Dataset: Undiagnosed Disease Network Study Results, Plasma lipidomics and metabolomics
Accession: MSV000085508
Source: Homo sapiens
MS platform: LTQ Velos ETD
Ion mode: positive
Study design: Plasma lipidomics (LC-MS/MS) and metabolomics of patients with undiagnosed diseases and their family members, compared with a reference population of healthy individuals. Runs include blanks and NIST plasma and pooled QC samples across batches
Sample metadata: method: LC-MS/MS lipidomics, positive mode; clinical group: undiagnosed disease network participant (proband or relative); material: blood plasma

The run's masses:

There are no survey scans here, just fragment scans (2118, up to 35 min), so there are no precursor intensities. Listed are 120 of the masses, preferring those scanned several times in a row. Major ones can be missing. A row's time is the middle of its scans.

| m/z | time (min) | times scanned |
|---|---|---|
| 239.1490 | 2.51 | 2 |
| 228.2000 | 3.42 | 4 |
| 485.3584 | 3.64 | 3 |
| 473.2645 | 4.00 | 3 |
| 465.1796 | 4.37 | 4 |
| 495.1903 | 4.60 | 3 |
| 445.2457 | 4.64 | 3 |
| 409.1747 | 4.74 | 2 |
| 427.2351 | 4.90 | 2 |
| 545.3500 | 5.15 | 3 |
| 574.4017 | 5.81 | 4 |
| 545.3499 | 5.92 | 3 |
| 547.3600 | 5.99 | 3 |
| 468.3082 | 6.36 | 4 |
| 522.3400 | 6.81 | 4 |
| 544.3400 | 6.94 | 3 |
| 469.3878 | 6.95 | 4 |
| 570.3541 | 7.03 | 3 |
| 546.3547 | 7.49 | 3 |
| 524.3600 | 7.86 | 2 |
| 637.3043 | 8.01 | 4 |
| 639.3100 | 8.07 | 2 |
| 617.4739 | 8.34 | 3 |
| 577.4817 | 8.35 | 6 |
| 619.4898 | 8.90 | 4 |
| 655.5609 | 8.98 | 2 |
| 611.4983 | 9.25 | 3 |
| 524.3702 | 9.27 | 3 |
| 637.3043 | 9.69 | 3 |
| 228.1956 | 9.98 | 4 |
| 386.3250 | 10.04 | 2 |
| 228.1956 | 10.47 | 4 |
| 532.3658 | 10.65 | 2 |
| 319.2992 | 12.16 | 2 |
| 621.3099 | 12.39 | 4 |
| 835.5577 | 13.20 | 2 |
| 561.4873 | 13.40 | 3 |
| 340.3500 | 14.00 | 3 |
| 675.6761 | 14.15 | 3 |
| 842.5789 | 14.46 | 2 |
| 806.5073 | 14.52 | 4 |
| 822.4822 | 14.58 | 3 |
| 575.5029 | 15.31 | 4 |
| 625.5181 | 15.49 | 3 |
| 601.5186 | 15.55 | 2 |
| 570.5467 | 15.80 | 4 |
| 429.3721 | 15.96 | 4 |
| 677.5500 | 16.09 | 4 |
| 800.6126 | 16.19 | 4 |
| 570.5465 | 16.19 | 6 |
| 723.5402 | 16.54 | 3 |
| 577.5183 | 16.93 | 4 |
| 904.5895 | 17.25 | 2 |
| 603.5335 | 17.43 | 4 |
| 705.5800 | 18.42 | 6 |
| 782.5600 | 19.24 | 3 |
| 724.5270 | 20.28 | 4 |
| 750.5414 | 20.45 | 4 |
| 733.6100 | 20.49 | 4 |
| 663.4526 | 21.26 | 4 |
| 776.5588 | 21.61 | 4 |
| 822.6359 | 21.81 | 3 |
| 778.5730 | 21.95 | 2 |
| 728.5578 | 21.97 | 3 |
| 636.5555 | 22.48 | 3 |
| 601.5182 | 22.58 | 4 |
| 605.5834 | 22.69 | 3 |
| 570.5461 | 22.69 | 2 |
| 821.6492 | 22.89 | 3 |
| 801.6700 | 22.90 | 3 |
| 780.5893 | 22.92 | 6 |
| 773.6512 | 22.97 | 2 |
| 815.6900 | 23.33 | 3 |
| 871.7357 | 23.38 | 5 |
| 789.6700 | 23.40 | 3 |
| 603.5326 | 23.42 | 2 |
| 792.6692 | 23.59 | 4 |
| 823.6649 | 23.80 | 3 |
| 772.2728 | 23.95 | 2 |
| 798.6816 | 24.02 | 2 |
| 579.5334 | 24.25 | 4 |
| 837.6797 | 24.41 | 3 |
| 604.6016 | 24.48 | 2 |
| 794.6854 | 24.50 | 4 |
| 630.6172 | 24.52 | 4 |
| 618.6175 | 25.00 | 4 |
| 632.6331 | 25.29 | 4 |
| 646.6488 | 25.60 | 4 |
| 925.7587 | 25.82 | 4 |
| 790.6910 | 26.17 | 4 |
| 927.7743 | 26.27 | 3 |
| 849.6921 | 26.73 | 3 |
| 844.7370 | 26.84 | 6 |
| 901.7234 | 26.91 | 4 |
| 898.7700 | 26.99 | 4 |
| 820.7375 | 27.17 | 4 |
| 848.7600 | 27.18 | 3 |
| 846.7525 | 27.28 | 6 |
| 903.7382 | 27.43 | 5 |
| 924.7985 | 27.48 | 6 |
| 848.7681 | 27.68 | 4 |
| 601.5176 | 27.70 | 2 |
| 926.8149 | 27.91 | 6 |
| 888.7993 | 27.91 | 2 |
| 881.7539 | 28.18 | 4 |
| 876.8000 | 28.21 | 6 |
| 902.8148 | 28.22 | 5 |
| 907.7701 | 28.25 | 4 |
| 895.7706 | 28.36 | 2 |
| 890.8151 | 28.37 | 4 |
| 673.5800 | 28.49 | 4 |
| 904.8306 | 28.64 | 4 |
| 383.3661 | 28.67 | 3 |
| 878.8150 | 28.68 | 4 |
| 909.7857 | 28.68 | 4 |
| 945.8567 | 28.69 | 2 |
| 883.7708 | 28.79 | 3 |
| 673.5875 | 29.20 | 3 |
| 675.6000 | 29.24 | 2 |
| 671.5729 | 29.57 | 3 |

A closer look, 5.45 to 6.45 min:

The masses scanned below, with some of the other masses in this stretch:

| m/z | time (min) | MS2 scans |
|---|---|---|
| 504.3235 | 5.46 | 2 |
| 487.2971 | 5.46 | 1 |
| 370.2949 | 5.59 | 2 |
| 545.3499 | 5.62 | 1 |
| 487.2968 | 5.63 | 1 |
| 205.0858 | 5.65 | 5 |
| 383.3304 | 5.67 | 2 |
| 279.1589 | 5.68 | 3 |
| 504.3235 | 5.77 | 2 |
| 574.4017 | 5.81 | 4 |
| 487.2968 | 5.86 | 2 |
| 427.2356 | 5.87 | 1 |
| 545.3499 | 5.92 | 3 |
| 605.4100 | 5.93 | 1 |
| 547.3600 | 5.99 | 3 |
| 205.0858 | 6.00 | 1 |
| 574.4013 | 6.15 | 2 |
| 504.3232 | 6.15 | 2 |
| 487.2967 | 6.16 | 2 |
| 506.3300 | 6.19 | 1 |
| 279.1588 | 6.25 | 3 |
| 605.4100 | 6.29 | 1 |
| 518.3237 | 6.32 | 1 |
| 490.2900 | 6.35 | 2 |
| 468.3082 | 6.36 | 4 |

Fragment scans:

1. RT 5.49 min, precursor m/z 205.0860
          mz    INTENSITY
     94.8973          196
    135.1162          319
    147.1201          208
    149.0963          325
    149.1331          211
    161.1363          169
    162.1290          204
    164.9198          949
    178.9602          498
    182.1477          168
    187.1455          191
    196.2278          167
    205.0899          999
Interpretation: Best ion formula, uncertain: C12H13O3+. A better scan would help confirm this.

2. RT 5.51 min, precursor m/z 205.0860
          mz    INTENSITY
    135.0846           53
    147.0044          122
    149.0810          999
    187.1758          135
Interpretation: Best ion formula, uncertain: C12H13O3+. A better scan would help confirm this. Some main peaks are unassigned, so the spectrum may be mixed.

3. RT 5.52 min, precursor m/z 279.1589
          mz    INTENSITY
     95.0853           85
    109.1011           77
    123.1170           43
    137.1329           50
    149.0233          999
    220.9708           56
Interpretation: Tentatively Dibutyl phthalate, CCCCOC(=O)c1ccccc1C(=O)OCCCC or a related isomer (C16H22O4, [M+H]+). (p = 0.51).
Assigned peaks: 149.0233 C8H5O3+ (C8H18O lost); 137.1329 C10H17+ (C6H6O4 lost); 123.1170 C9H15+ (C7H8O4 lost); 109.1011 C8H13+ (C8H10O4 lost); 95.0853 C7H11+ (C9H12O4 lost)

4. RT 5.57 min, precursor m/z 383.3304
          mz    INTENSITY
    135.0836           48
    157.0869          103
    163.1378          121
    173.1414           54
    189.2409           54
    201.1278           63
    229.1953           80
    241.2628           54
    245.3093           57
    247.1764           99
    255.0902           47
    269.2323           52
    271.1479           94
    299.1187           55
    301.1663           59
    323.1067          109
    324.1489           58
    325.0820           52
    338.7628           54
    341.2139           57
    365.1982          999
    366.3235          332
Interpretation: Best ion formula, uncertain: C27H43O+. A better scan would help confirm this. Some main peaks are unassigned, so the spectrum may be mixed.

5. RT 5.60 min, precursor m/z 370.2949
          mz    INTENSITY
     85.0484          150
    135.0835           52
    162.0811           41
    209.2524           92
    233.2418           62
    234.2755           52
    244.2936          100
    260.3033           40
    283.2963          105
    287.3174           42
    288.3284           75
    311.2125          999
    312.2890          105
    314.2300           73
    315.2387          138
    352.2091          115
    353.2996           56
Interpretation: Composition C21H40NO4+; not identified further. A better scan would help confirm this. Some main peaks are unassigned, so the spectrum may be mixed.

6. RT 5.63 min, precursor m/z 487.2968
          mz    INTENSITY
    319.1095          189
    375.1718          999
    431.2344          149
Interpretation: Tentatively CC(C)(C)c1cc2c(c(C(C)(C)C)c1)OP(=O)(O)Oc1c(cc(C(C)(C)C)cc1C(C)(C)C)C2 (C29H43O4P, [M+H]+). (p = 0.53).
Ranked candidates for C29H43O4P [M+H]+: CC(C)(C)c1cc2c(c(C(C)(C)C)c1)OP(=O)(O)Oc1c(cc(C(C)(C)C)cc1C(C)(C)C)C2: 53%; CC(C)(C)c1ccc2c(C(C)(C)C)c1Cc1c(C(C)(C)C)ccc(c1C(C)(C)C)OP(=O)(O)O2: 4%; COP1(=O)Oc2c(cc(C(C)(C)C)cc2C(C)(C)C)-c2cc(C(C)(C)C)cc(C(C)(C)C)c2O1: 4%; CC(C)(C)c1cc2c(c(C(C)(C)C)c1)Cc1c(cc(C(C)(C)C)cc1C(C)(C)C)OP(=O)(O)O2: 4%; none of these: 35%
Assigned peaks: 431.2344 C25H36O4P+ (C4H8 lost); 375.1718 C21H28O4P+ (C8H16 lost); 319.1095 C17H20O4P+ (C12H24 lost)

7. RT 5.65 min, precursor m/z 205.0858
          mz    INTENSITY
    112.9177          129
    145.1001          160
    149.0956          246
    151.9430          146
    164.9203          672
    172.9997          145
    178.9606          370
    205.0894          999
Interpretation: Best ion formula, uncertain: C12H13O3+. A better scan would help confirm this.

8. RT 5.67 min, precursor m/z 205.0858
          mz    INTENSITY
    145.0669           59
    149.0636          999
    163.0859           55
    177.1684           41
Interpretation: Best ion formula, uncertain: C12H13O3+. A better scan would help confirm this. Some main peaks are unassigned, so the spectrum may be mixed.

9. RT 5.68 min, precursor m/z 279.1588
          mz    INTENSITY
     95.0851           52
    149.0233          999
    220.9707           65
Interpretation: C16H23O4+; most likely C16H22O4 as [M+H]+. No structure assigned. (p = 0.94).
Assigned peaks: 149.0233 C8H5O3+ (C8H18O lost); 95.0851 C7H11+ (C9H12O4 lost)

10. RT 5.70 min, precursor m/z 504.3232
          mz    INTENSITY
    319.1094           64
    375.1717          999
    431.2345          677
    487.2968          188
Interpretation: Best ion formula, uncertain: C29H47NO4P+. (p = 0.59).
Ranked candidates for C29H43O4P [M+NH4]+: CC(C)(C)c1cc2c(c(C(C)(C)C)c1)OP(=O)(O)Oc1c(cc(C(C)(C)C)cc1C(C)(C)C)C2: 47%; none of these: 53%
Assigned peaks: 487.2968 C29H44O4P+ (NH3 lost); 431.2345 C25H36O4P+ (C4H11N lost); 375.1717 C21H28O4P+ (C8H19N lost); 319.1094 C17H20O4P+ (C12H27N lost)

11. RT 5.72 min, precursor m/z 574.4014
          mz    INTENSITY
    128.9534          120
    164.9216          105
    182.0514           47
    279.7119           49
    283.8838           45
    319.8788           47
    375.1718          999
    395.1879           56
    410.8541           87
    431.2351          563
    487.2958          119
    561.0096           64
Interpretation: Formula candidates: C34H57NO4P+, score 0.17. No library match.

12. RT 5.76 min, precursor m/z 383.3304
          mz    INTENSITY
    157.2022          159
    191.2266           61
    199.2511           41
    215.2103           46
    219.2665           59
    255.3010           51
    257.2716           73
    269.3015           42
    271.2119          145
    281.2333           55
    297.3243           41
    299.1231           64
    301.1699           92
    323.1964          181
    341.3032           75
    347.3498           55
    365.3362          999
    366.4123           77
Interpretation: Best ion formula, uncertain: C27H43O+. A better scan would help confirm this. Some main peaks are unassigned, so the spectrum may be mixed.

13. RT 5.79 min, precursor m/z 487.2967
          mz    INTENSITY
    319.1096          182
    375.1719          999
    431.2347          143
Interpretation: Tentatively CC(C)(C)c1cc2c(c(C(C)(C)C)c1)OP(=O)(O)Oc1c(cc(C(C)(C)C)cc1C(C)(C)C)C2 (C29H43O4P, [M+H]+). (p = 0.54). Likely class: Organic phosphoric acids and derivatives.
Ranked candidates for C29H43O4P [M+H]+: CC(C)(C)c1cc2c(c(C(C)(C)C)c1)OP(=O)(O)Oc1c(cc(C(C)(C)C)cc1C(C)(C)C)C2: 54%; CC(C)(C)c1ccc2c(C(C)(C)C)c1Cc1c(C(C)(C)C)ccc(c1C(C)(C)C)OP(=O)(O)O2: 4%; COP1(=O)Oc2c(cc(C(C)(C)C)cc2C(C)(C)C)-c2cc(C(C)(C)C)cc(C(C)(C)C)c2O1: 4%; CC(C)(C)c1cc2c(c(C(C)(C)C)c1)Cc1c(cc(C(C)(C)C)cc1C(C)(C)C)OP(=O)(O)O2: 4%; none of these: 34%
Assigned peaks: 431.2347 C25H36O4P+ (C4H8 lost); 375.1719 C21H28O4P+ (C8H16 lost); 319.1096 C17H20O4P+ (C12H24 lost)

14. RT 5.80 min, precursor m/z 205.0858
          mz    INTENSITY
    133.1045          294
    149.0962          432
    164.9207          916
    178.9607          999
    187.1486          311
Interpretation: Likely inorganic or metal-containing ion. A better scan would help confirm this. (p = 0.78)

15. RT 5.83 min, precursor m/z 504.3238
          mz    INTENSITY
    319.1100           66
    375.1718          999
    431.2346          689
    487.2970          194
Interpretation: Best ion formula, uncertain: C29H47NO4P+. (p = 0.59).
Ranked candidates for C29H43O4P [M+NH4]+: CC(C)(C)c1cc2c(c(C(C)(C)C)c1)OP(=O)(O)Oc1c(cc(C(C)(C)C)cc1C(C)(C)C)C2: 47%; none of these: 53%
Assigned peaks: 487.2970 C29H44O4P+ (NH3 lost); 431.2346 C25H36O4P+ (C4H11N lost); 375.1718 C21H28O4P+ (C8H19N lost); 319.1100 C17H20O4P+ (C12H27N lost)

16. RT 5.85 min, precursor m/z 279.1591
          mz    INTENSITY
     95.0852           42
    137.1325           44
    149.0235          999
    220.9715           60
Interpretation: Tentatively Dibutyl phthalate, CCCCOC(=O)c1ccccc1C(=O)OCCCC or a related isomer (C16H22O4, [M+H]+). (p = 0.51). Likely class: Benzene and substituted derivatives.
Assigned peaks: 149.0235 C8H5O3+ (C8H18O lost); 137.1325 C10H17+ (C6H6O4 lost); 95.0852 C7H11+ (C9H12O4 lost)

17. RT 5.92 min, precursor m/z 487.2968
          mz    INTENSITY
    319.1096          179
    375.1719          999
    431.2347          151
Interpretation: Tentatively CC(C)(C)c1cc2c(c(C(C)(C)C)c1)OP(=O)(O)Oc1c(cc(C(C)(C)C)cc1C(C)(C)C)C2 (C29H43O4P, [M+H]+). (p = 0.54).
Ranked candidates for C29H43O4P [M+H]+: CC(C)(C)c1cc2c(c(C(C)(C)C)c1)OP(=O)(O)Oc1c(cc(C(C)(C)C)cc1C(C)(C)C)C2: 54%; CC(C)(C)c1ccc2c(C(C)(C)C)c1Cc1c(C(C)(C)C)ccc(c1C(C)(C)C)OP(=O)(O)O2: 4%; COP1(=O)Oc2c(cc(C(C)(C)C)cc2C(C)(C)C)-c2cc(C(C)(C)C)cc(C(C)(C)C)c2O1: 4%; CC(C)(C)c1cc2c(c(C(C)(C)C)c1)Cc1c(cc(C(C)(C)C)cc1C(C)(C)C)OP(=O)(O)O2: 4%; none of these: 34%
Assigned peaks: 431.2347 C25H36O4P+ (C4H8 lost); 375.1719 C21H28O4P+ (C8H16 lost); 319.1096 C17H20O4P+ (C12H24 lost)

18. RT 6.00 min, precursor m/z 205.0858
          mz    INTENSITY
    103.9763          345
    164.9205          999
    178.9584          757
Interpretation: Likely inorganic or metal-containing ion. A better scan would help confirm this. (p = 0.78)

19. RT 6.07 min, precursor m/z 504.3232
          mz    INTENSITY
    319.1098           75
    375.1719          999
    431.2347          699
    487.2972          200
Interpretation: Best ion formula, uncertain: C29H47NO4P+. (p = 0.59).
Ranked candidates for C29H43O4P [M+NH4]+: CC(C)(C)c1cc2c(c(C(C)(C)C)c1)OP(=O)(O)Oc1c(cc(C(C)(C)C)cc1C(C)(C)C)C2: 47%; none of these: 53%
Assigned peaks: 487.2972 C29H44O4P+ (NH3 lost); 431.2347 C25H36O4P+ (C4H11N lost); 375.1719 C21H28O4P+ (C8H19N lost); 319.1098 C17H20O4P+ (C12H27N lost)

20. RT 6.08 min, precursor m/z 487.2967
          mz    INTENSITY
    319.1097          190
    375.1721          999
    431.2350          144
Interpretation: Tentatively CC(C)(C)c1cc2c(c(C(C)(C)C)c1)OP(=O)(O)Oc1c(cc(C(C)(C)C)cc1C(C)(C)C)C2 (C29H43O4P, [M+H]+). (p = 0.54). Likely class: Organic phosphoric acids and derivatives.
Ranked candidates for C29H43O4P [M+H]+: CC(C)(C)c1cc2c(c(C(C)(C)C)c1)OP(=O)(O)Oc1c(cc(C(C)(C)C)cc1C(C)(C)C)C2: 54%; CC(C)(C)c1ccc2c(C(C)(C)C)c1Cc1c(C(C)(C)C)ccc(c1C(C)(C)C)OP(=O)(O)O2: 4%; COP1(=O)Oc2c(cc(C(C)(C)C)cc2C(C)(C)C)-c2cc(C(C)(C)C)cc(C(C)(C)C)c2O1: 4%; CC(C)(C)c1cc2c(c(C(C)(C)C)c1)Cc1c(cc(C(C)(C)C)cc1C(C)(C)C)OP(=O)(O)O2: 4%; none of these: 34%
Assigned peaks: 431.2350 C25H36O4P+ (C4H8 lost); 375.1721 C21H28O4P+ (C8H16 lost); 319.1097 C17H20O4P+ (C12H24 lost)

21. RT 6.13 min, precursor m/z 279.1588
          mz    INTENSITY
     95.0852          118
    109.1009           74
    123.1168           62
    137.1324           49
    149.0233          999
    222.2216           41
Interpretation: Tentatively Dibutyl phthalate, CCCCOC(=O)c1ccccc1C(=O)OCCCC or a related isomer (C16H22O4, [M+H]+). (p = 0.50). Likely class: Benzene and substituted derivatives.
Assigned peaks: 149.0233 C8H5O3+ (C8H18O lost); 137.1324 C10H17+ (C6H6O4 lost); 123.1168 C9H15+ (C7H8O4 lost); 109.1009 C8H13+ (C8H10O4 lost); 95.0852 C7H11+ (C9H12O4 lost)

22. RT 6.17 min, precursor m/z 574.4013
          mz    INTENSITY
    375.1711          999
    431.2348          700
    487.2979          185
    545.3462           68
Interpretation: Formula candidates: C34H57NO4P+, score 0.21. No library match.

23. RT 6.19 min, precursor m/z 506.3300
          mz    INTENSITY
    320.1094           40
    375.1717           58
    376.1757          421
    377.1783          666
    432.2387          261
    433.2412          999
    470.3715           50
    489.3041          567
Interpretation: Losses from the precursor: NH3 to 489.3041. No formula scored well. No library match.

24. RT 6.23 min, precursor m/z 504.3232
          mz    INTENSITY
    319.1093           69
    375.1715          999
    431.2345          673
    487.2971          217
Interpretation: Comes out with scan 20, and the two masses fit one molecule, C29H43O4P, as [M+H]+ there and [M+NH4]+ here. That would make the ion C29H47NO4P+.
Ranked candidates for C29H43O4P [M+NH4]+: CC(C)(C)c1cc2c(c(C(C)(C)C)c1)OP(=O)(O)Oc1c(cc(C(C)(C)C)cc1C(C)(C)C)C2: 47%; none of these: 53%
Assigned peaks: 487.2971 C29H44O4P+ (NH3 lost); 431.2345 C25H36O4P+ (C4H11N lost); 375.1715 C21H28O4P+ (C8H19N lost); 319.1093 C17H20O4P+ (C12H27N lost)

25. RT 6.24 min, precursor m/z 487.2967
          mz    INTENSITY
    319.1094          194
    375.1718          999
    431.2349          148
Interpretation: Tentatively CC(C)(C)c1cc2c(c(C(C)(C)C)c1)OP(=O)(O)Oc1c(cc(C(C)(C)C)cc1C(C)(C)C)C2 (C29H43O4P, [M+H]+). (p = 0.54).
Ranked candidates for C29H43O4P [M+H]+: CC(C)(C)c1cc2c(c(C(C)(C)C)c1)OP(=O)(O)Oc1c(cc(C(C)(C)C)cc1C(C)(C)C)C2: 54%; CC(C)(C)c1ccc2c(C(C)(C)C)c1Cc1c(C(C)(C)C)ccc(c1C(C)(C)C)OP(=O)(O)O2: 4%; COP1(=O)Oc2c(cc(C(C)(C)C)cc2C(C)(C)C)-c2cc(C(C)(C)C)cc(C(C)(C)C)c2O1: 4%; CC(C)(C)c1cc2c(c(C(C)(C)C)c1)Cc1c(cc(C(C)(C)C)cc1C(C)(C)C)OP(=O)(O)O2: 4%; none of these: 34%
Assigned peaks: 431.2349 C25H36O4P+ (C4H8 lost); 375.1718 C21H28O4P+ (C8H16 lost); 319.1094 C17H20O4P+ (C12H24 lost)

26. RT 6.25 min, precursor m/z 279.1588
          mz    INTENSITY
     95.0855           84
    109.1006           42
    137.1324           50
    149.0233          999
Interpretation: Tentatively Dibutyl phthalate, CCCCOC(=O)c1ccccc1C(=O)OCCCC or a related isomer (C16H22O4, [M+H]+). (p = 0.50). Likely class: Benzene and substituted derivatives.
Assigned peaks: 149.0233 C8H5O3+ (C8H18O lost); 137.1324 C10H17+ (C6H6O4 lost); 109.1006 C8H13+ (C8H10O4 lost); 95.0855 C7H11+ (C9H12O4 lost)

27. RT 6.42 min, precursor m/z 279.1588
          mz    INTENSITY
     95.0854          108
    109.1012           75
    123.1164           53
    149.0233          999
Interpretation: Tentatively Dibutyl phthalate, CCCCOC(=O)c1ccccc1C(=O)OCCCC or a related isomer (C16H22O4, [M+H]+). (p = 0.51). Likely class: Benzene and substituted derivatives.
Assigned peaks: 149.0233 C8H5O3+ (C8H18O lost); 123.1164 C9H15+ (C7H8O4 lost); 109.1012 C8H13+ (C8H10O4 lost); 95.0854 C7H11+ (C9H12O4 lost)

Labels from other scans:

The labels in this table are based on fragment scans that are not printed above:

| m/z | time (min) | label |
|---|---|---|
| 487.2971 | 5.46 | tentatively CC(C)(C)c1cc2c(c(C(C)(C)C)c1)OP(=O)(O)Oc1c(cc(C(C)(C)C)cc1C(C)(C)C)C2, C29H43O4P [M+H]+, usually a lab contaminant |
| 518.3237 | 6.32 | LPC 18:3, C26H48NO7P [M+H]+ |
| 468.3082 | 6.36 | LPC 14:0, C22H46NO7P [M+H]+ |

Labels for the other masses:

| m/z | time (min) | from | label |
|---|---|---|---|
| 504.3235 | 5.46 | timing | probably [M+NH4]+ of the molecule that gives 487.2971 (C29H43O4P), usually a lab contaminant |
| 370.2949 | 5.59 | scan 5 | probably C21H40NO4+ (the spectrum may be mixed) |
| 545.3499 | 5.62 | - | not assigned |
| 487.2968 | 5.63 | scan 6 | tentatively CC(C)(C)c1cc2c(c(C(C)(C)C)c1)OP(=O)(O)Oc1c(cc(C(C)(C)C)cc1C(C)(C)C)C2, C29H43O4P [M+H]+, usually a lab contaminant |
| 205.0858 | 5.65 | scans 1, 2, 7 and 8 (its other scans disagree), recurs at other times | tentatively C12H13O3+ (perhaps background, or a peak's tail) |
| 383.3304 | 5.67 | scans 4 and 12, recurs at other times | tentatively C27H43O+ (the spectrum may be mixed) (perhaps background, or a peak's tail) |
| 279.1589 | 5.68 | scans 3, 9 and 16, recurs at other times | tentatively Dibutyl phthalate or an isomer, C16H22O4 [M+H]+, usually a lab contaminant (perhaps background, or a peak's tail) |
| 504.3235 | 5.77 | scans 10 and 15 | tentatively C29H47NO4P+ |
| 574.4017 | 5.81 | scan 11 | not assigned |
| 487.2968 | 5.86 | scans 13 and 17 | tentatively CC(C)(C)c1cc2c(c(C(C)(C)C)c1)OP(=O)(O)Oc1c(cc(C(C)(C)C)cc1C(C)(C)C)C2, C29H43O4P [M+H]+, usually a lab contaminant |
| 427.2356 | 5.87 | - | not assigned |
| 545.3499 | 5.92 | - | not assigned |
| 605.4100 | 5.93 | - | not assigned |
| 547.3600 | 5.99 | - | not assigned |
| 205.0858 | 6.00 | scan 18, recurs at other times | probably an inorganic or metal-containing ion (perhaps background, or a peak's tail) |
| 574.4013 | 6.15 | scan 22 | not assigned |
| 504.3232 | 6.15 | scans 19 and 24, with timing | probably [M+NH4]+ of the molecule that gives 487.2967 (C29H43O4P), usually a lab contaminant |
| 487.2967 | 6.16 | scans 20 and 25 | tentatively CC(C)(C)c1cc2c(c(C(C)(C)C)c1)OP(=O)(O)Oc1c(cc(C(C)(C)C)cc1C(C)(C)C)C2, C29H43O4P [M+H]+, usually a lab contaminant |
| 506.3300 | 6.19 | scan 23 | not assigned |
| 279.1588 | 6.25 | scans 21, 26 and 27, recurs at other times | tentatively Dibutyl phthalate or an isomer, C16H22O4 [M+H]+, usually a lab contaminant (perhaps background, or a peak's tail) |
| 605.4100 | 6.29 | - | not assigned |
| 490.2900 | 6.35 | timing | probably [M+Na]+ of the molecule that gives 468.3082 (LPC 14:0) |

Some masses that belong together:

- At 5.46 min, 2 masses probably come from one molecule, tentatively CC(C)(C)c1cc2c(c(C(C)(C)C)c1)OP(=O)(O)Oc1c(cc(C(C)(C)C)cc1C(C)(C)C)C2 (C29H43O4P), usually a lab contaminant: 487.2971 [M+H]+ and 504.3235 [M+NH4]+.
- At 6.16 min, 2 masses probably come from one molecule, tentatively CC(C)(C)c1cc2c(c(C(C)(C)C)c1)OP(=O)(O)Oc1c(cc(C(C)(C)C)cc1C(C)(C)C)C2 (C29H43O4P), usually a lab contaminant: 487.2967 [M+H]+ and 504.3232 [M+NH4]+.
- At 6.36 min, 2 masses probably come from one molecule, LPC 14:0 (C22H46NO7P): 468.3082 [M+H]+ and 490.2900 [M+Na]+.